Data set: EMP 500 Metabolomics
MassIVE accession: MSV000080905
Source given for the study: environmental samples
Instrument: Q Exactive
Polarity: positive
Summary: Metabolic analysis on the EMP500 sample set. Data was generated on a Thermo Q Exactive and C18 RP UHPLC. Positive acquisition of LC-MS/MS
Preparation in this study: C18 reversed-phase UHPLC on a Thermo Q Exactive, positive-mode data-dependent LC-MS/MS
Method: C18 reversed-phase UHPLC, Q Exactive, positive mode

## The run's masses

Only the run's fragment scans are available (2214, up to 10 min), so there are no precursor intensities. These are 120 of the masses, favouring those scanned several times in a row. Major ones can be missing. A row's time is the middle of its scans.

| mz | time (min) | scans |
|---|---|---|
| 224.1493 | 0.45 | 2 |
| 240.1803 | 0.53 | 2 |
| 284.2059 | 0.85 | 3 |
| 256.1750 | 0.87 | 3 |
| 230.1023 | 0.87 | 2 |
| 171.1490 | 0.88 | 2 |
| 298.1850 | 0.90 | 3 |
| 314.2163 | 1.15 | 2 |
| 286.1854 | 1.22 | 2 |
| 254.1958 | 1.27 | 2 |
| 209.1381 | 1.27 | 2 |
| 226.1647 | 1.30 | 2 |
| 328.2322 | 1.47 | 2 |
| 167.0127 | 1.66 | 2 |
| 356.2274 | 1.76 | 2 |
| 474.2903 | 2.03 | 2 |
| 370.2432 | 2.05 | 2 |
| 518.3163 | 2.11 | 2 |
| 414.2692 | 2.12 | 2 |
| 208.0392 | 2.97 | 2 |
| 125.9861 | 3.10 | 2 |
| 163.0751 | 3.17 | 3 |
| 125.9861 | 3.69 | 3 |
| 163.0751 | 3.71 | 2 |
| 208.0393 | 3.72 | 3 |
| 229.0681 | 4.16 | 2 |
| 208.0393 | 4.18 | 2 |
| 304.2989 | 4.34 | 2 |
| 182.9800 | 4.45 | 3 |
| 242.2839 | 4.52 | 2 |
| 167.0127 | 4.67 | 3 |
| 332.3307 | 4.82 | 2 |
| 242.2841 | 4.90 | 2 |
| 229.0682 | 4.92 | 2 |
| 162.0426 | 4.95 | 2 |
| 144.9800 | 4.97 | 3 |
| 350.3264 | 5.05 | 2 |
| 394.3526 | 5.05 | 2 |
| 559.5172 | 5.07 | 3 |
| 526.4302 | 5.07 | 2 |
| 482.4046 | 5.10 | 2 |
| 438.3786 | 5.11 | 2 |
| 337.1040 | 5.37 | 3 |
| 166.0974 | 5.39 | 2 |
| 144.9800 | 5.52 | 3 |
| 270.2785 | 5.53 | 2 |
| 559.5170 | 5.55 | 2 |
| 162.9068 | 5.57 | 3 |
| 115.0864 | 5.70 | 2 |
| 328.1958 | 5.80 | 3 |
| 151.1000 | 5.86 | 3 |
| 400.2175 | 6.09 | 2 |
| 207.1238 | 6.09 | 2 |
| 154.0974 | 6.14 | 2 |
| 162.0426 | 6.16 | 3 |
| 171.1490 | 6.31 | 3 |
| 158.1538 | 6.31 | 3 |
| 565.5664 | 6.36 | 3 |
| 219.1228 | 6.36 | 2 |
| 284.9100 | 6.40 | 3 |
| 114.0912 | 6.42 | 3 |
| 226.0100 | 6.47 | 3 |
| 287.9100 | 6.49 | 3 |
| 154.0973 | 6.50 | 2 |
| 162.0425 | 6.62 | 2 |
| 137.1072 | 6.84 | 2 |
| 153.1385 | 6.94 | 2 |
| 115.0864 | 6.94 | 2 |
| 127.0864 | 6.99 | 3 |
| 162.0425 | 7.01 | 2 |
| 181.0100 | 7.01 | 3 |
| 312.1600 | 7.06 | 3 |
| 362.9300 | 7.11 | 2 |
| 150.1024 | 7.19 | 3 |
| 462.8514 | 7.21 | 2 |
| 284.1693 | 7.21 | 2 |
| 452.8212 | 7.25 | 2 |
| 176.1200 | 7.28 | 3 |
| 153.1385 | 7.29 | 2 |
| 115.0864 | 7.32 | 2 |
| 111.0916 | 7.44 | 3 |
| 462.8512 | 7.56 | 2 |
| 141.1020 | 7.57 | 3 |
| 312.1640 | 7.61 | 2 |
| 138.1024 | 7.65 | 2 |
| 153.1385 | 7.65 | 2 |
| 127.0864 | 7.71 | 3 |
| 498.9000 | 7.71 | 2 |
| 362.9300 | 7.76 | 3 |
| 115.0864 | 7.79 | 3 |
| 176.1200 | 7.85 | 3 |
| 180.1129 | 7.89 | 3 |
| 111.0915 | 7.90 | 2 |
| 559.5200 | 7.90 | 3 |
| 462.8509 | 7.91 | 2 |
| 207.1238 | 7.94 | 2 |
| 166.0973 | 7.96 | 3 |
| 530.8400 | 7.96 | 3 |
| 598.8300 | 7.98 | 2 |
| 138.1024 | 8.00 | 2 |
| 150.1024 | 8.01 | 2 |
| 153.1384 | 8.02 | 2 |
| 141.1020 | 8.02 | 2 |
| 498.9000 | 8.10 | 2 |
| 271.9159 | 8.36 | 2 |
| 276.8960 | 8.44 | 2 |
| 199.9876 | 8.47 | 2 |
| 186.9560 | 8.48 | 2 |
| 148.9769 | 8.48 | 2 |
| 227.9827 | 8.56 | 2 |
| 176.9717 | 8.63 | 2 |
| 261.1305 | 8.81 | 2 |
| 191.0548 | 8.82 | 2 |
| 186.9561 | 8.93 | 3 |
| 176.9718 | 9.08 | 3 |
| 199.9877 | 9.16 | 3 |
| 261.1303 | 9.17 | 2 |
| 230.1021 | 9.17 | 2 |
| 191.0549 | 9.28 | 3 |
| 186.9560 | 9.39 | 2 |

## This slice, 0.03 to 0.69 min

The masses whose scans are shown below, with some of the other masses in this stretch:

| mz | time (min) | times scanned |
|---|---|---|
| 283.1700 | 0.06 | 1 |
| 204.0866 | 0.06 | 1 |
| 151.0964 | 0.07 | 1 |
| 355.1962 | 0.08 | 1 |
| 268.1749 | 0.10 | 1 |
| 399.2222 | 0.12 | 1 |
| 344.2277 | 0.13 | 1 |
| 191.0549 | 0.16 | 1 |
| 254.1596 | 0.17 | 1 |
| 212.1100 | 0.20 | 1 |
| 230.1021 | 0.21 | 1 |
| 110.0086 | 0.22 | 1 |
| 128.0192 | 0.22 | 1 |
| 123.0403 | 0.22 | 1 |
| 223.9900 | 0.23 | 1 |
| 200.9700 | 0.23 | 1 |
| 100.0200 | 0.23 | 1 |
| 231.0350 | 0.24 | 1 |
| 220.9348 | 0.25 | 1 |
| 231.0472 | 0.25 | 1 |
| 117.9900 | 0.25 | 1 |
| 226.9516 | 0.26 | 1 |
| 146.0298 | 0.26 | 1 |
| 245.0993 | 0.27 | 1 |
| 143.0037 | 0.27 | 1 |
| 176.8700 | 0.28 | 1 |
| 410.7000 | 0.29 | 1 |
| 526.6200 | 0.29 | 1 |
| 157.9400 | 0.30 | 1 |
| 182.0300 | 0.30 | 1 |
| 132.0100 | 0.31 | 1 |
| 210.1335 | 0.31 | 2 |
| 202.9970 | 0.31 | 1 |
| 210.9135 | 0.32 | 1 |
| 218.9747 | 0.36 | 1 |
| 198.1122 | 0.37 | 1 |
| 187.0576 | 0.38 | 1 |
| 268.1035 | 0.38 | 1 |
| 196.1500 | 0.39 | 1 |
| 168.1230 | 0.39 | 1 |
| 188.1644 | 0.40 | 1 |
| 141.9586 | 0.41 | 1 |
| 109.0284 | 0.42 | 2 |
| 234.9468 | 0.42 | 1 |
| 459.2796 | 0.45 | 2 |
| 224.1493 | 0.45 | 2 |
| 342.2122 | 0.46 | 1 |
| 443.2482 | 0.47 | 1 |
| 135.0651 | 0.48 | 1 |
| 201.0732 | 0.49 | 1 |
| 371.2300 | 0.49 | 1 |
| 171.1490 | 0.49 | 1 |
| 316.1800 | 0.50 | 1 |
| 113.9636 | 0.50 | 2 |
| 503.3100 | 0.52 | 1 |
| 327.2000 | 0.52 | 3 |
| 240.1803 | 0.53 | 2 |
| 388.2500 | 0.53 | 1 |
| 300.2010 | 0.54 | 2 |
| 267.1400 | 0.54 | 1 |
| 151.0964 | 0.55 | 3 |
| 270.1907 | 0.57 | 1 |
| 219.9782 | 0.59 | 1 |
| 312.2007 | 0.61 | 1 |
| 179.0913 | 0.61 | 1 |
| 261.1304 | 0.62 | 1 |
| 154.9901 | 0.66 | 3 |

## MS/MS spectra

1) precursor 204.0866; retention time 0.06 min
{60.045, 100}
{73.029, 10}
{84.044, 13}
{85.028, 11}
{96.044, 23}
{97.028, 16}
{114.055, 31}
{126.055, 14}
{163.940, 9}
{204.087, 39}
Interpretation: Ion formula C8H14NO5+; adduct and structure open. Confidence 0.99.
Possible structures (probability): CC(=O)NC1C(O)C(O)OC(CO)C1O as [M+H-H2O]+, p=0.07; CC(=O)NC1C(O)C2COC(O2)C1O as [M+H]+, p=0.06; none of these, p=0.87
Peak assignments: 60.045 = C2H6NO+; 73.029 = C3H5O2+; 84.044 = C4H6NO+; 85.028 = C4H5O2+; 96.044 = C5H6NO+; 97.028 = C5H5O2+; 114.055 = C5H8NO2+ loss of C3H6O3; 126.055 = C6H8NO2+ loss of C2H6O3; 204.087 = precursor

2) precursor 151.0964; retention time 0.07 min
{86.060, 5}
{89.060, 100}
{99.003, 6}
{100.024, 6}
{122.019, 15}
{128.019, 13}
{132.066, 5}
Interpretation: Likely formula C6H14O4 ([M+H]+, ion C6H15O4+). Confidence 0.96.
Possible structures for C6H14O4 [M+H]+ (probability): Triethylene glycol, OCCOCCOCCO, p=0.56; none of these, p=0.44
Peak assignments: 89.060 = C4H9O2+ loss of C2H6O2

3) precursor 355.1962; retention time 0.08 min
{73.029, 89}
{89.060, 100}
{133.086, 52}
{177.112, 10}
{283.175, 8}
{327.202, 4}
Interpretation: Likely formula C15H30O9 ([M+H]+, ion C15H31O9+). Confidence 0.98. Likely class: Carboxylic acids and derivatives.
Possible structures for C15H30O9 [M+H]+ (probability): O=COCCOCCOCCOCCOCCOCCOCCO (in silico), p=0.22; none of these, p=0.78
Peak assignments: 73.029 = C3H5O2+; 89.060 = C4H9O2+; 177.112 = C8H17O4+; 283.175 = C12H27O7+ loss of C3H4O2; 327.202 = C14H31O8+ loss of CO

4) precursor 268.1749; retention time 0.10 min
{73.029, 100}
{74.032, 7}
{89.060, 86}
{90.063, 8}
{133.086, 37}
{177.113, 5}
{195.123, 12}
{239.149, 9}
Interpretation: Likely formula C11H22O6 ([M+NH4]+, ion C11H26NO6+). Confidence 0.99.
Possible structures for C11H22O6 [M+NH4]+ (probability): CCOCCOCCOCCOCCOC=O (in silico), p=0.10; 3-[2-[2-[2-(2-hydroxyethoxy)ethoxy]ethoxy]ethoxy]propanal, O=CCCOCCOCCOCCOCCO, p=0.09; 2-[2-[2-[2-(oxiran-2-ylmethoxy)ethoxy]ethoxy]ethoxy]ethanol, OCCOCCOCCOCCOCC1CO1, p=0.04; none of these, p=0.77
Peak assignments: 73.029 = C3H5O2+; 89.060 = C4H9O2+; 177.113 = C8H17O4+ loss of C3H9NO2; 195.123 = C8H19O5+ loss of C3H7NO; 239.149 = C10H23O6+ loss of CH3N

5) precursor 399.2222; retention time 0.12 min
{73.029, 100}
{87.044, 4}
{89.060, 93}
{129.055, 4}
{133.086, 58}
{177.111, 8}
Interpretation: Likely formula C17H34O10 ([M+H]+, ion C17H35O10+). Confidence 0.93.
Possible structures for C17H34O10 [M+H]+ (probability): O=COCCOCCOCCOCCOCCOCCOCCOCCO (in silico), p=0.17; O=C(O)CCOCCOCCOCCOCCOCCOCCOCCO, p=0.15; none of these, p=0.68
Peak assignments: 73.029 = C3H5O2+; 87.044 = C4H7O2+; 89.060 = C4H9O2+; 129.055 = C6H9O3+; 177.111 = C8H17O4+

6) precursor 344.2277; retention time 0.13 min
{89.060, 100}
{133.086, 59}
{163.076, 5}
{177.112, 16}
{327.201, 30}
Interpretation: Best structure, with high confidence: heptaethylene glycol, OCCOCCOCCOCCOCCOCCOCCO (C14H30O8, [M+NH4]+). Confidence 0.96. Likely class: Organooxygen compounds.
Possible structures for C14H30O8 [M+NH4]+ (probability): heptaethylene glycol, OCCOCCOCCOCCOCCOCCOCCO, p=0.96; none of these, p=0.04
Peak assignments: 89.060 = C4H9O2+ (piece *CCOCCO); 163.076 = C10H11O2+; 177.112 = C8H17O4+ (piece *CCOCCOCCOCCO); 327.201 = C14H31O8+ loss of NH3

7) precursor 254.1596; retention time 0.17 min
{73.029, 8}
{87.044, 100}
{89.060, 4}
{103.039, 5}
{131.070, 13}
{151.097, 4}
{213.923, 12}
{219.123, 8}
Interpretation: Likely formula C10H20O6 ([M+NH4]+, ion C10H24NO6+). Confidence 0.99.
Possible structures for C10H20O6 [M+NH4]+ (probability): O=CCOCCOCCOCCOCCO, p=0.15; 2-[2-[2-(2-hydroxyethoxy)ethoxy]ethoxy]ethyl acetate, CC(=O)OCCOCCOCCOCCO (in silico), p=0.03; none of these, p=0.82
Peak assignments: 73.029 = C3H5O2+; 87.044 = C4H7O2+; 89.060 = C4H9O2+; 103.039 = C4H7O3+; 131.070 = C6H11O3+; 151.097 = C6H15O4+; 219.123 = C10H19O5+ loss of H2O + NH3

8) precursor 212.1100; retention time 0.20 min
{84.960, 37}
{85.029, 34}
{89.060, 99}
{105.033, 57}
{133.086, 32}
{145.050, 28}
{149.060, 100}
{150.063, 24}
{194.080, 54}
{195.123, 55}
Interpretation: Formula: undetermined. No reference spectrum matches.

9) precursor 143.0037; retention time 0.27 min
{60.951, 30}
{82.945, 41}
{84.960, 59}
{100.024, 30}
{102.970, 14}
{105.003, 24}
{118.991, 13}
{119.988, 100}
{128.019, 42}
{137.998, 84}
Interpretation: Reads as calcium adduct ion (CaC7H5N+). Confidence 0.60.

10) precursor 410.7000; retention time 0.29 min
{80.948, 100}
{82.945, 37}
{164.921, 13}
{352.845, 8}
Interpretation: Likely inorganic or metal-containing ion. Confidence 0.80.

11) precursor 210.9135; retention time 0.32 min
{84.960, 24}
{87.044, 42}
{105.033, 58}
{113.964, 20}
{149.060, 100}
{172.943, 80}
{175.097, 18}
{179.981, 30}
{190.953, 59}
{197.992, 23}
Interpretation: Likely inorganic or metal-containing ion. This scan alone may not settle the call. Confidence 0.78.

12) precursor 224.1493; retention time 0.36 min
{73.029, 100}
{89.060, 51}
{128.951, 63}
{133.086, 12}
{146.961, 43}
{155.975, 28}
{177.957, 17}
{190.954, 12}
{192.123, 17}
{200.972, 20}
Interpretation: Ion formula probably C9H22NO5+. Some main peaks are unassigned, so the spectrum may be mixed.

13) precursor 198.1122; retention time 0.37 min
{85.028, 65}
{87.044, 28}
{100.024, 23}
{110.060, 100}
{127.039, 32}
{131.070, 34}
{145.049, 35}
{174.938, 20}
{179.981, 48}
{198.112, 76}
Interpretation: Fragments with one fitting formula: 110.060 C6H8NO+, 87.044 C4H7O2+, 85.028 C4H5O2+. Formula: undetermined. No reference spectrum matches.

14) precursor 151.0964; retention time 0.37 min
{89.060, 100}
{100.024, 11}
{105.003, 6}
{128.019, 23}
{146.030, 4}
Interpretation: Tentatively Triethylene glycol, OCCOCCOCCO or a related isomer (C6H14O4, [M+H]+). Confidence 0.52. Likely class: Organooxygen compounds.
Possible structures for C6H14O4 [M+H]+ (probability): Triethylene glycol, OCCOCCOCCO, p=0.47; none of these, p=0.53
Peak assignments: 89.060 = C4H9O2+ loss of C2H6O2

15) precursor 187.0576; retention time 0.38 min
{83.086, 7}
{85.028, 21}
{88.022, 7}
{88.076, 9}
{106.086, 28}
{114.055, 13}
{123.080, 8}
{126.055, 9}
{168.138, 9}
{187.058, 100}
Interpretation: Ion formula C6H12NaO5+; adduct and structure open. Another ion of the same compound would help confirm this.

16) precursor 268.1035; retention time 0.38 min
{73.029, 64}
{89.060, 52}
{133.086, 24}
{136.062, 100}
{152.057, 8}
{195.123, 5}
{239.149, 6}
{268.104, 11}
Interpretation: [M+H]+ of C10H13N5O4; best candidate, uncertain: Adenosine, Nc1ncnc2c1ncn2C1OC(CO)C(O)C1O. Confidence 0.57. Likely class: Purine nucleosides.
Possible structures for C10H13N5O4 [M+H]+ (probability): Adenosine, Nc1ncnc2c1ncn2C1OC(CO)C(O)C1O, p=0.57; none of these, p=0.43
Peak assignments: 73.029 = C3H5O2+; 89.060 = C4H9O2+; 136.062 = C5H6N5+; 152.057 = C5H6N5O+; 268.104 = precursor

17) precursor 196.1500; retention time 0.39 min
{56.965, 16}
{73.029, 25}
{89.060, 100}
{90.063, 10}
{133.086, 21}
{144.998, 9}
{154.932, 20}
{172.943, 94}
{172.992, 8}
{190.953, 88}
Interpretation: Formula: undetermined. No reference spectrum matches.

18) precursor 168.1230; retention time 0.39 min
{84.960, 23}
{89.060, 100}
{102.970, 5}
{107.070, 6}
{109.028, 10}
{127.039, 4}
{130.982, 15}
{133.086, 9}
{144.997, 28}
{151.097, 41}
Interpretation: [M+NH4]+ of C6H14O4; best candidate, uncertain: Triethylene glycol, OCCOCCOCCO. Confidence 0.67.
Possible structures for C6H14O4 [M+NH4]+ (probability): Triethylene glycol, OCCOCCOCCO, p=0.67; none of these, p=0.33
Peak assignments: 89.060 = C4H9O2+; 107.070 = C4H11O3+ loss of C2H7NO; 151.097 = C6H15O4+ loss of NH3

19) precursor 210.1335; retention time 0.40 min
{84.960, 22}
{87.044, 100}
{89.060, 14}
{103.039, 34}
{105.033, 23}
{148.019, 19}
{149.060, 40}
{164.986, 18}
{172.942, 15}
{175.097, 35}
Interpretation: Ion formula probably C8H20NO5+. Confidence 0.54.
Peak assignments: 87.044 = C4H7O2+; 89.060 = C4H9O2+; 103.039 = C4H7O3+; 105.033 = C7H5O+; 175.097 = C8H15O4+ loss of H2O + NH3

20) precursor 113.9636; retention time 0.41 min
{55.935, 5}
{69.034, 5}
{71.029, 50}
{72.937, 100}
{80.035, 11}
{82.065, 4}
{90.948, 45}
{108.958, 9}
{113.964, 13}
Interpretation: Reads as iron adduct ion (FeC2H4NO+). Confidence 0.97.

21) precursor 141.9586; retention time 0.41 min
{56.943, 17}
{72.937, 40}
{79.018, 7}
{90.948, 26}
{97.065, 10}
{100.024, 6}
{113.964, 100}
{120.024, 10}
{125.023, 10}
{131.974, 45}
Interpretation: Likely inorganic or metal-containing ion. Confidence 0.80.

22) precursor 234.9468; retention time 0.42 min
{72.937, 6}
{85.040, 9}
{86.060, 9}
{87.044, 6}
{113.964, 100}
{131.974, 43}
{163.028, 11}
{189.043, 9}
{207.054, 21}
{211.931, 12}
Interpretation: Likely inorganic or metal-containing ion. Confidence 0.80.

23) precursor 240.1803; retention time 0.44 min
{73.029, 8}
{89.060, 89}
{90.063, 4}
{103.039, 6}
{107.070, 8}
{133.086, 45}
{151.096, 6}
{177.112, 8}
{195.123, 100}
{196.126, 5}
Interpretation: [M+NH4]+ of C10H22O5; best candidate, uncertain: 3,6,9,12-Tetraoxatetradecan-1-ol, CCOCCOCCOCCOCCO. Confidence 0.54.
Possible structures for C10H22O5 [M+NH4]+ (probability): 3,6,9,12-Tetraoxatetradecan-1-ol, CCOCCOCCOCCOCCO, p=0.54; none of these, p=0.46
Peak assignments: 73.029 = C3H5O2+; 89.060 = C4H9O2+; 103.039 = C4H7O3+; 107.070 = C4H11O3+; 151.096 = C6H15O4+ loss of C4H11NO; 177.112 = C8H17O4+; 195.123 = C8H19O5+ loss of C2H7N

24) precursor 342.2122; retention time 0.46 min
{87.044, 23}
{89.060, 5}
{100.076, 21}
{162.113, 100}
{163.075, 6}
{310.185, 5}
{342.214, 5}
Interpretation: Ranked ion formulas (unconfirmed): C14H32NO8+ 0.77. Assuming C14H32NO8+: assigned ions: 310.185 C13H28NO7+, 163.075 C10H11O2+, 162.113 C7H16NO3+, 89.060 C4H9O2+, 87.044 C4H7O2+. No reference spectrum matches.

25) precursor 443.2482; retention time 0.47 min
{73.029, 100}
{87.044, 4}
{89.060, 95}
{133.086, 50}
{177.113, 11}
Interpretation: Likely formula C19H38O11 ([M+H]+, ion C19H39O11+). Confidence 0.76.
Possible structures for C19H38O11 [M+H]+ (probability): O=COCCOCCOCCOCCOCCOCCOCCOCCOCCO (in silico), p=0.17; O=C(O)CCOCCOCCOCCOCCOCCOCCOCCOCCO, p=0.05; none of these, p=0.78
Peak assignments: 73.029 = C3H5O2+; 87.044 = C4H7O2+; 89.060 = C4H9O2+; 177.113 = C8H17O4+

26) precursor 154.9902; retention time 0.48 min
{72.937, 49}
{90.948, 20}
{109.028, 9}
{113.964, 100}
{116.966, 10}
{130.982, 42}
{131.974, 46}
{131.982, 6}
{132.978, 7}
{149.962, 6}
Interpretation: Likely inorganic or metal-containing ion. Confidence 0.80.

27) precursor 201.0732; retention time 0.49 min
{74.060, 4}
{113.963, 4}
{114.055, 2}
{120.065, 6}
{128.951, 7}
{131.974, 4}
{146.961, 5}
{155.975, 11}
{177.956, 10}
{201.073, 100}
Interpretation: Likely inorganic or metal-containing ion. Confidence 0.80.

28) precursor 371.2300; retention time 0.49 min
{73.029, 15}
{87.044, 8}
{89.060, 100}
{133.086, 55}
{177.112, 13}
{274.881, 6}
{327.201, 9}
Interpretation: Fragments with one fitting formula: 89.060 C4H9O2+, 87.044 C4H7O2+, 73.029 C3H5O2+. Commonly read as 89.060 (polyethylene glycol unit), though other structures fit. Formula: undetermined. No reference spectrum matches.

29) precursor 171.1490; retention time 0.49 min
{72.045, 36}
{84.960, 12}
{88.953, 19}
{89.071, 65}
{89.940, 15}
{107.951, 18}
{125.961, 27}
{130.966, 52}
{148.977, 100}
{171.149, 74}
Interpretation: Ion formula probably C9H19N2O+. Some main peaks are unassigned, so the spectrum may be mixed.

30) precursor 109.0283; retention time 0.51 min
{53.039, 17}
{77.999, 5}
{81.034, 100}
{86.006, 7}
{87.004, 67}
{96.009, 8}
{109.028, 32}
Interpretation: Ion formula C6H5O2+; adduct and structure open. Confidence 0.96.
Peak assignments: 53.039 = C4H5+ loss of C2O2; 81.034 = C5H5O+ loss of CO; 109.028 = precursor

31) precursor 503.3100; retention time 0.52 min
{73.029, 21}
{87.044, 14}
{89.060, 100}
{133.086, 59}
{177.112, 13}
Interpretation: Fragments with one fitting formula: 89.060 C4H9O2+, 87.044 C4H7O2+, 73.029 C3H5O2+. Commonly read as 89.060 (polyethylene glycol unit), though other structures fit. Formula: undetermined. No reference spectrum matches.

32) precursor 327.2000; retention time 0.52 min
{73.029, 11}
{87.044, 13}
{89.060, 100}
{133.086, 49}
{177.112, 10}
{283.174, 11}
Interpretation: [M+H]+ of C14H30O8, probably heptaethylene glycol, OCCOCCOCCOCCOCCOCCOCCO. Confidence 0.74. Likely class: Organooxygen compounds.
Possible structures for C14H30O8 [M+H]+ (probability): heptaethylene glycol, OCCOCCOCCOCCOCCOCCOCCO, p=0.74; none of these, p=0.26
Peak assignments: 73.029 = C3H5O2+; 87.044 = C4H7O2+; 89.060 = C4H9O2+ (piece *CCOCCO); 177.112 = C8H17O4+ (piece *CCOCCOCCOCCO); 283.174 = C12H27O7+ loss of C2H4O

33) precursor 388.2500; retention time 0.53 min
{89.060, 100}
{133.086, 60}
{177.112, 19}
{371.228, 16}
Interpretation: Fragments with one fitting formula: 89.060 C4H9O2+. Commonly read as 89.060 (polyethylene glycol unit), though other structures fit. Ranked ion formulas (unconfirmed): C20H38NO4S+ 0.57. The first would be C20H37NO4S as [M+H]+. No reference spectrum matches.

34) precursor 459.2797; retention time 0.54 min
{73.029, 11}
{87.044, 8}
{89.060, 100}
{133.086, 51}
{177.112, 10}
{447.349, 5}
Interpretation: [M+H]+ of C20H42O11; best candidate, uncertain: decaethylene glycol, OCCOCCOCCOCCOCCOCCOCCOCCOCCOCCO. Confidence 0.67. Likely class: Organooxygen compounds.
Possible structures for C20H42O11 [M+H]+ (probability): decaethylene glycol, OCCOCCOCCOCCOCCOCCOCCOCCOCCOCCO, p=0.67; none of these, p=0.33
Peak assignments: 73.029 = C3H5O2+; 87.044 = C4H7O2+; 89.060 = C4H9O2+; 177.112 = C8H17O4+

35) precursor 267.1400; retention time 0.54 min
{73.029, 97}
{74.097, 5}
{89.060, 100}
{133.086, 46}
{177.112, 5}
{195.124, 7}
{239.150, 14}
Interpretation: Fragments with one fitting formula: 89.060 C4H9O2+, 73.029 C3H5O2+. Commonly read as 89.060 (polyethylene glycol unit), though other structures fit. Formula: undetermined. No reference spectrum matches.

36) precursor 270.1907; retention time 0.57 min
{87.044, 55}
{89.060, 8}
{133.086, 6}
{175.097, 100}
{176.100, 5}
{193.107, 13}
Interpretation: Ion formula probably C11H28NO6+. Confidence 0.50.
Peak assignments: 87.044 = C4H7O2+; 89.060 = C4H9O2+; 175.097 = C8H15O4+; 193.107 = C8H17O5+

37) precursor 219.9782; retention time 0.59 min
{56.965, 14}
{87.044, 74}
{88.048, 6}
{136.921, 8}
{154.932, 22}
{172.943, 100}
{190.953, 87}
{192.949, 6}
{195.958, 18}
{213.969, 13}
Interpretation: Likely inorganic or metal-containing ion. Confidence 0.65.

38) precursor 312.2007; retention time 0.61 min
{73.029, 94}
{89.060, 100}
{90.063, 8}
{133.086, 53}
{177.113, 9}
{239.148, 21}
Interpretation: Likely formula C13H26O7 ([M+NH4]+, ion C13H30NO7+). This scan alone may not settle the call. Confidence 0.84.
Possible structures for C13H26O7 [M+NH4]+ (probability): O=CCCOCCOCCOCCOCCOCCO (in silico), p=0.14; OCCOCCOCCOCCOCCOCC1CO1, p=0.05; none of these, p=0.81
Peak assignments: 73.029 = C3H5O2+; 89.060 = C4H9O2+; 177.113 = C8H17O4+; 239.148 = C10H23O6+ loss of C3H7NO

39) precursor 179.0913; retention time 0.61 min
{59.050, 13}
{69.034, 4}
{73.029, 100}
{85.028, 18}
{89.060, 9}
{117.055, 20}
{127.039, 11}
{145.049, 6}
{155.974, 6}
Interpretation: Likely formula C7H14O5 ([M+H]+, ion C7H15O5+). This scan alone may not settle the call. Confidence 0.88.
Possible structures for C7H14O5 [M+H]+ (probability): 2-(2-hydroxyethoxy)ethyl 2-methoxyacetate, COCC(=O)OCCOCCO, p=0.05; methyl 2-[2-(2-hydroxyethoxy)ethoxy]acetate, COC(=O)COCCOCCO, p=0.05; none of these, p=0.90
Peak assignments: 59.050 = C3H7O+; 69.034 = C4H5O+; 73.029 = C3H5O2+; 85.028 = C4H5O2+; 89.060 = C4H9O2+ loss of C3H6O3; 117.055 = C5H9O3+ loss of C2H6O2; 127.039 = C6H7O3+; 145.049 = C6H9O4+

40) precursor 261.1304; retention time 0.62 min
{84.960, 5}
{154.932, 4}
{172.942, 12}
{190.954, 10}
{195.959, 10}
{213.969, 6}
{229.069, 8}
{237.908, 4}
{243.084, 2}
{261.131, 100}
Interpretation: Ion formula C10H22NaO6+; adduct and structure open. Another ion of the same compound would help confirm this.

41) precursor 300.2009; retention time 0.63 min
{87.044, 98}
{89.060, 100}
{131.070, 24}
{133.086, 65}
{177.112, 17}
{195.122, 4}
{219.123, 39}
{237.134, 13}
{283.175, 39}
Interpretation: [M+NH4]+ of C12H26O7, probably Hexaethylene glycol, OCCOCCOCCOCCOCCOCCO. Confidence 0.81. Likely class: Organooxygen compounds.
Possible structures for C12H26O7 [M+NH4]+ (probability): Hexaethylene glycol, OCCOCCOCCOCCOCCOCCO, p=0.81; none of these, p=0.19
Peak assignments: 87.044 = C4H7O2+; 89.060 = C4H9O2+ (piece *CCOCCO); 131.070 = C6H11O3+; 195.122 = C8H19O5+ (piece *OCCOCCOCCOCCO); 219.123 = C10H19O5+; 237.134 = C10H21O6+ (piece *OCCOCCOCCOCCOCCO); 283.175 = C12H27O7+ loss of NH3

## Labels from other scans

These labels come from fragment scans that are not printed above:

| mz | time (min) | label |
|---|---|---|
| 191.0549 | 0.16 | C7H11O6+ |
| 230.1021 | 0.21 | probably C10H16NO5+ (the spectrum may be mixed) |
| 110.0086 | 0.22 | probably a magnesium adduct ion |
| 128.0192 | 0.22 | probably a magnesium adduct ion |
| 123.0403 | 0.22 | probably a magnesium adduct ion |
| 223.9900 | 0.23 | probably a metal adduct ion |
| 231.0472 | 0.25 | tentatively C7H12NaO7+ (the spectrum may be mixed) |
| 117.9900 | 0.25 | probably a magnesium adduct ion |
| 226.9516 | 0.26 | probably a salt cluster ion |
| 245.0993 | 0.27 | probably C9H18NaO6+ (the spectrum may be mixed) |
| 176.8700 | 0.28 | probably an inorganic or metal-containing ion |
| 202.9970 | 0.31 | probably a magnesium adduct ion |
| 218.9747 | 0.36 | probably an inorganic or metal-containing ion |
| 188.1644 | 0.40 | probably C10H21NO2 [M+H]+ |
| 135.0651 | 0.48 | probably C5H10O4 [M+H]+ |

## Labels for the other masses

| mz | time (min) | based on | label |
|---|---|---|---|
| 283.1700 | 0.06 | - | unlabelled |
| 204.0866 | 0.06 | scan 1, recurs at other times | C8H14NO5+ (perhaps background, or a peak's tail) |
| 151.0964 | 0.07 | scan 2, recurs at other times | probably C6H14O4 [M+H]+ (perhaps background, or a peak's tail) |
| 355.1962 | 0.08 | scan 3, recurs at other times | probably C15H30O9 [M+H]+ (perhaps background, or a peak's tail) |
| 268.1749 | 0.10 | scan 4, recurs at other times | probably C11H22O6 [M+NH4]+ (perhaps background, or a peak's tail) |
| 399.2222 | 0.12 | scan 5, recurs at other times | probably C17H34O10 [M+H]+ (perhaps background, or a peak's tail) |
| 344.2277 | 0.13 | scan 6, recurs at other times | heptaethylene glycol, C14H30O8 [M+NH4]+, usually a lab contaminant (perhaps background, or a peak's tail) |
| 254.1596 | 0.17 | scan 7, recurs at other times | probably C10H20O6 [M+NH4]+ (perhaps background, or a peak's tail) |
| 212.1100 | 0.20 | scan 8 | unlabelled |
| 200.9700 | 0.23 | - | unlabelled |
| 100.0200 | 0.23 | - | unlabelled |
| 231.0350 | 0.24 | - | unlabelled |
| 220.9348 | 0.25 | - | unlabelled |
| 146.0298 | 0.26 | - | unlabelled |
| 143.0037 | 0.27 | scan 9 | probably a calcium adduct ion |
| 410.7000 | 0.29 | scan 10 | probably an inorganic or metal-containing ion |
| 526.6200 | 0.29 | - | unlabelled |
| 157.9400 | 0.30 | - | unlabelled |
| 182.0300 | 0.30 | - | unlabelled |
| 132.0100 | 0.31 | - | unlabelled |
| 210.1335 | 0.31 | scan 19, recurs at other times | tentatively C8H20NO5+ (perhaps background, or a peak's tail) |
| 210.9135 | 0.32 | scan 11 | probably an inorganic or metal-containing ion |
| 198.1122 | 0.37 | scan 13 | unlabelled |
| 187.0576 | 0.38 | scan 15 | probably C6H12NaO5+ |
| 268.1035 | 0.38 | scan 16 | tentatively Adenosine, C10H13N5O4 [M+H]+ |
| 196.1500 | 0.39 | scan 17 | unlabelled |
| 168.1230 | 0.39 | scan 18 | tentatively Triethylene glycol, C6H14O4 [M+NH4]+, usually a lab contaminant |
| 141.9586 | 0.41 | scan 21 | probably an inorganic or metal-containing ion |
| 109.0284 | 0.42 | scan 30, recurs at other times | C6H5O2+ (perhaps background, or a peak's tail) |
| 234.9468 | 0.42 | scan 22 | probably an inorganic or metal-containing ion |
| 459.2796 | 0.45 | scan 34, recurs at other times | tentatively decaethylene glycol, C20H42O11 [M+H]+, usually a lab contaminant (perhaps background, or a peak's tail) |
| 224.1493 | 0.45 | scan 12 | tentatively C9H22NO5+ (the spectrum may be mixed) |
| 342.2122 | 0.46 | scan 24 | unlabelled |
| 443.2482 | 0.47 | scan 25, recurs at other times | probably C19H38O11 [M+H]+ (perhaps background, or a peak's tail) |
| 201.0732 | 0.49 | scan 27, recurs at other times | probably an inorganic or metal-containing ion (perhaps background, or a peak's tail) |
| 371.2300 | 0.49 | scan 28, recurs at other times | unlabelled (perhaps background, or a peak's tail) |
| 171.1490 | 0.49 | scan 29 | tentatively C9H19N2O+ (the spectrum may be mixed) |
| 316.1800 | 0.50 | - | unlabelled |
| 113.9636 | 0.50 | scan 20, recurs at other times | probably an iron adduct ion (perhaps background, or a peak's tail) |
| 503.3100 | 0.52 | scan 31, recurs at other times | unlabelled (perhaps background, or a peak's tail) |
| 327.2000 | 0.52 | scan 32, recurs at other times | likely heptaethylene glycol, C14H30O8 [M+H]+, usually a lab contaminant (perhaps background, or a peak's tail) |
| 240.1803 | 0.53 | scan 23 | tentatively 3,6,9,12-Tetraoxatetradecan-1-ol, C10H22O5 [M+NH4]+, usually a lab contaminant |
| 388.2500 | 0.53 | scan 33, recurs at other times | unlabelled (perhaps background, or a peak's tail) |
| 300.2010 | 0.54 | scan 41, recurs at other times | likely Hexaethylene glycol, C12H26O7 [M+NH4]+, usually a lab contaminant (perhaps background, or a peak's tail) |
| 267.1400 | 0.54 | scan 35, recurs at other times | unlabelled (perhaps background, or a peak's tail) |
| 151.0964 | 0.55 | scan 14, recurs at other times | tentatively Triethylene glycol or an isomer, C6H14O4 [M+H]+, usually a lab contaminant (perhaps background, or a peak's tail) |
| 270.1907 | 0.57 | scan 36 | tentatively C11H28NO6+ |
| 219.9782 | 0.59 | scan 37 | probably an inorganic or metal-containing ion |
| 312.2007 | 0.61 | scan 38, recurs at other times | probably C13H26O7 [M+NH4]+ (perhaps background, or a peak's tail) |
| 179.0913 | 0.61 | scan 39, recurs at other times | probably C7H14O5 [M+H]+ (perhaps background, or a peak's tail) |
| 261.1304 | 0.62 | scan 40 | probably C10H22NaO6+ |
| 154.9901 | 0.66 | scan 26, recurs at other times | probably an inorganic or metal-containing ion (perhaps background, or a peak's tail) |